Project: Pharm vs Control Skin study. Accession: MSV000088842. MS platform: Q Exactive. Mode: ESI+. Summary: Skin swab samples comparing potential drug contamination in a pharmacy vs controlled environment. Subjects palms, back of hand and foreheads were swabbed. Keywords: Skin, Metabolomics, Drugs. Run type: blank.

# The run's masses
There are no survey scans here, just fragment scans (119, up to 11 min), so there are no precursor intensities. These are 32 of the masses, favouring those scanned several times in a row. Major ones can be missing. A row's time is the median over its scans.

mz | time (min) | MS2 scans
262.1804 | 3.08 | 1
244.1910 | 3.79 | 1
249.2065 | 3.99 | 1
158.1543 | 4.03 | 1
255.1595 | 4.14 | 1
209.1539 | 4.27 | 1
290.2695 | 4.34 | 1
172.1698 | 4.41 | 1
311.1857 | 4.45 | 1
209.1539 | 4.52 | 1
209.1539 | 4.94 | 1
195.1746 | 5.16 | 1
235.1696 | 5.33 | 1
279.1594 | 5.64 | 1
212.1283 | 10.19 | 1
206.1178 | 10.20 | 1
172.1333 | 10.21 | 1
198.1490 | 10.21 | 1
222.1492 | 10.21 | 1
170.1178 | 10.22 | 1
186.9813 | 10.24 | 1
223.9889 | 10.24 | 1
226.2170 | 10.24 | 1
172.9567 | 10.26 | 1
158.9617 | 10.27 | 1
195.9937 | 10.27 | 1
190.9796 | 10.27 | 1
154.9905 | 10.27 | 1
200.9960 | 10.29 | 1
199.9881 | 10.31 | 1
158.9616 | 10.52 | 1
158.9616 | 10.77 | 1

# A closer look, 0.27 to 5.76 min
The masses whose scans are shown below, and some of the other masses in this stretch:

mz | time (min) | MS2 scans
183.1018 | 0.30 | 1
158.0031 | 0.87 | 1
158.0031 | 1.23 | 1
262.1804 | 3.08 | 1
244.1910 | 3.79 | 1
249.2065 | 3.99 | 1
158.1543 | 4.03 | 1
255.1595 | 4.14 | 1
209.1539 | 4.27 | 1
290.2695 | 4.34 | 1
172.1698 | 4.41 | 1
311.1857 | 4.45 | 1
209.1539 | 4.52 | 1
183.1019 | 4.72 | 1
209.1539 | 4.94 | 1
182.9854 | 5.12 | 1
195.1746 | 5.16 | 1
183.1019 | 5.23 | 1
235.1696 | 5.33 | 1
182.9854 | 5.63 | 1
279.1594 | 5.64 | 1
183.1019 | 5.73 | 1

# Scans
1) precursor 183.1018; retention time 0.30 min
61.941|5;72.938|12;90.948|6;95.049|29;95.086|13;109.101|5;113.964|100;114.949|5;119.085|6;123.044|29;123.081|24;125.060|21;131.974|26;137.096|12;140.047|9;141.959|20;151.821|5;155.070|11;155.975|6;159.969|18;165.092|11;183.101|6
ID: Likely formula C10H14O3 ([M+H]+, ion C10H15O3+). Much of the strong signal is not assigned to this ion.

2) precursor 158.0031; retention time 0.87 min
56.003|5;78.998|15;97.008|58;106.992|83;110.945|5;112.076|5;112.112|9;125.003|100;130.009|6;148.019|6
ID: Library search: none. Formula: undetermined.

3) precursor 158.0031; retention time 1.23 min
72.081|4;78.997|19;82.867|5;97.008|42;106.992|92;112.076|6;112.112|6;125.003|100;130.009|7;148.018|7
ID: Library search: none. Formula: undetermined.

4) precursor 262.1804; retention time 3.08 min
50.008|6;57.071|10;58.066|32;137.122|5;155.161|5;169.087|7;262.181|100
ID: The ion is C16H24NO2+. Estimated probability 0.96.
Structure candidates for C16H25NO3 [M+H-H2O]+, most likely first: Axomadol, COc1cccc(C2(O)CC(O)CCC2CN(C)C)c1 (0.29); something else (0.71)
Peak formulas, by exact mass: 262.181 precursor; 58.066 C3H8N+; 57.071 C4H9+

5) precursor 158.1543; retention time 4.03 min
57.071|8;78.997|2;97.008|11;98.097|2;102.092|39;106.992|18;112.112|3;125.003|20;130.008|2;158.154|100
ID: Likely formula C9H19NO ([M+H]+, ion C9H20NO+).

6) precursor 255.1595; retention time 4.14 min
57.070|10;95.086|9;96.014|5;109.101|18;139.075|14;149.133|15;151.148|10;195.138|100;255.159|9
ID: Likely formula C14H22O4 ([M+H]+, ion C14H23O4+). Estimated probability 0.88.
Peak formulas, by exact mass: 255.159 precursor; 195.138 C12H19O2+ (loss of C2H4O2); 151.148 C11H19+; 149.133 C11H17+; 139.075 C8H11O2+; 109.101 C8H13+; 95.086 C7H11+; 57.070 C4H9+

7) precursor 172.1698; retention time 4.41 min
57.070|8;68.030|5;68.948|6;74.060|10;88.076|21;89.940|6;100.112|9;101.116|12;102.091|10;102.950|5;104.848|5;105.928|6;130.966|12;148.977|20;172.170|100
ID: Likely formula C10H21NO ([M+H]+, ion C10H22NO+).

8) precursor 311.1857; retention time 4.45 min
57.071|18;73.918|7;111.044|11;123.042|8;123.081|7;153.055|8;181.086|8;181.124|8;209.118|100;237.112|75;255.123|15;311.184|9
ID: Likely formula C17H26O5 ([M+H]+, ion C17H27O5+). Estimated probability 0.86.
Peak formulas, by exact mass: 311.184 precursor; 255.123 C13H19O5+ (loss of C4H8); 237.112 C13H17O4+ (loss of C4H10O); 209.118 C12H17O3+; 181.086 C10H13O3+; 153.055 C8H9O3+; 123.081 C8H11O+; 111.044 C6H7O2+; 57.071 C4H9+

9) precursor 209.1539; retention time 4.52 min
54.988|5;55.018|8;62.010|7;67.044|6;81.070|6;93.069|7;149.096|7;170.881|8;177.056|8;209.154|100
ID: Tentative composition C13H21O2+.

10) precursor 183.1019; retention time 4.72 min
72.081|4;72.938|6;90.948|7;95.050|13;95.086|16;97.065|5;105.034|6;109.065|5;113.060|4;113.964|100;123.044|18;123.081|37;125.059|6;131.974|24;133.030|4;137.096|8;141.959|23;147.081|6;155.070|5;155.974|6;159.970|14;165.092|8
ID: Likely formula C10H14O3 ([M+H]+, ion C10H15O3+). Much of the strong signal is not assigned to this ion.

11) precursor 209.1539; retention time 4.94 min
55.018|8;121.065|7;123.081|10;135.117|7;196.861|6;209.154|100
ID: Likely formula C13H20O2 ([M+H]+, ion C13H21O2+). Estimated probability 0.76.
Structure candidates for C13H20O2 [M+H]+, most likely first: Carvyl propionate, C=C(C)C1CC=C(C)C(OC(=O)CC)C1 (0.14); CCOC(=O)C12C=CC(C)C(CCC1)C2 (0.06); something else (0.80)
Peak formulas, by exact mass: 209.154 precursor; 135.117 C10H15+ (loss of C3H6O2); 123.081 C8H11O+ (loss of C5H10O); 121.065 C8H9O+ (loss of C5H12O); 55.018 C3H3O+

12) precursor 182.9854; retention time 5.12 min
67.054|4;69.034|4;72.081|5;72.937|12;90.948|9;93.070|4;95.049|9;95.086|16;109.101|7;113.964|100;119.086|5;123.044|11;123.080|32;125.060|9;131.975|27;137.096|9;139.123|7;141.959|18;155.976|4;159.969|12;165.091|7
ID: Reads as inorganic or metal-containing ion. A better scan would help confirm this. Estimated probability 0.78.

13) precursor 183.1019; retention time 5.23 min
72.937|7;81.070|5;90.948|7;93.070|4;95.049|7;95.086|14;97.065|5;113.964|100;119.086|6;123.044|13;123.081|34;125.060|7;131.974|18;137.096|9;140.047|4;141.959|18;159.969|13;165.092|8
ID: Likely formula C10H14O3 ([M+H]+, ion C10H15O3+). Much of the strong signal is not assigned to this ion.

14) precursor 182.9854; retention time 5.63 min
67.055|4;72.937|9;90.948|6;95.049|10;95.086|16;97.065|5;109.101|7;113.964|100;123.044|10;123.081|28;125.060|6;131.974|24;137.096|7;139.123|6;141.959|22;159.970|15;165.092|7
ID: Reads as inorganic or metal-containing ion. A better scan would help confirm this. Estimated probability 0.78.

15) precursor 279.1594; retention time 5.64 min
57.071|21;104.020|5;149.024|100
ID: [M+H]+ of C16H22O4; a weak lead is Dibutyl phthalate, CCCCOC(=O)c1ccccc1C(=O)OCCCC or something close to it. Estimated probability 0.62. Class: Benzene and substituted derivatives.
Structure candidates for C16H22O4 [M+H]+, most likely first: Dibutyl phthalate, CCCCOC(=O)c1ccccc1C(=O)OCCCC (0.41); Diisobutyl phthalate, CC(C)COC(=O)c1ccccc1C(=O)OCC(C)C (0.10); MEHP, CCCCC(CC)COC(=O)c1ccccc1C(=O)O (0.07); Octyl hydrogen phthalate, CCCCCCCCOC(=O)c1ccccc1C(=O)O (0.06); something else (0.36)
Peak formulas, by exact mass: 149.024 C8H5O3+; 57.071 C4H9+

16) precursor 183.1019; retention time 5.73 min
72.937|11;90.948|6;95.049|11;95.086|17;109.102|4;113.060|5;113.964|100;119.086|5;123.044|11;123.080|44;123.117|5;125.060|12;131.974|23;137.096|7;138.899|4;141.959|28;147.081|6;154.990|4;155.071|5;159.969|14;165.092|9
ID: Likely formula C10H14O3 ([M+H]+, ion C10H15O3+). Much of the strong signal is not assigned to this ion.

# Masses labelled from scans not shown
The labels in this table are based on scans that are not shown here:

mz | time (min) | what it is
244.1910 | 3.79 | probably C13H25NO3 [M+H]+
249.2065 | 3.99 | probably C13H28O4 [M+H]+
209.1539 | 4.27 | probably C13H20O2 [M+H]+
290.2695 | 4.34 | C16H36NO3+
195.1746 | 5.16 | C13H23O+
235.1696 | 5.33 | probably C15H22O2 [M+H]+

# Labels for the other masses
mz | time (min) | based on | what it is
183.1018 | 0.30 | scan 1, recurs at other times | probably C10H14O3 [M+H]+ (the spectrum may be mixed) (perhaps background, or a peak's tail)
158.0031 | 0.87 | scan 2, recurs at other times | unknown (perhaps background, or a peak's tail)
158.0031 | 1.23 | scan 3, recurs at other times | unknown (perhaps background, or a peak's tail)
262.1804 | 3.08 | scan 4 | C16H24NO2+
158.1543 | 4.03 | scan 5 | probably C9H19NO [M+H]+
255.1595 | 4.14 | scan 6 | probably C14H22O4 [M+H]+
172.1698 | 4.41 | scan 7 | probably C10H21NO [M+H]+
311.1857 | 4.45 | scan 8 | probably C17H26O5 [M+H]+
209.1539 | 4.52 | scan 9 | tentatively C13H21O2+
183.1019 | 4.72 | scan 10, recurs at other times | probably C10H14O3 [M+H]+ (the spectrum may be mixed) (perhaps background, or a peak's tail)
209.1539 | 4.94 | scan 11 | probably C13H20O2 [M+H]+
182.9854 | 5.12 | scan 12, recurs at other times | probably an inorganic or metal-containing ion (perhaps background, or a peak's tail)
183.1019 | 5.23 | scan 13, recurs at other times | probably C10H14O3 [M+H]+ (the spectrum may be mixed) (perhaps background, or a peak's tail)
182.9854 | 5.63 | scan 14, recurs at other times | probably an inorganic or metal-containing ion (perhaps background, or a peak's tail)
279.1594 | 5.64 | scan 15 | tentatively Dibutyl phthalate or an isomer, C16H22O4 [M+H]+, usually a lab contaminant
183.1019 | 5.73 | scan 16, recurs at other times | probably C10H14O3 [M+H]+ (the spectrum may be mixed) (perhaps background, or a peak's tail)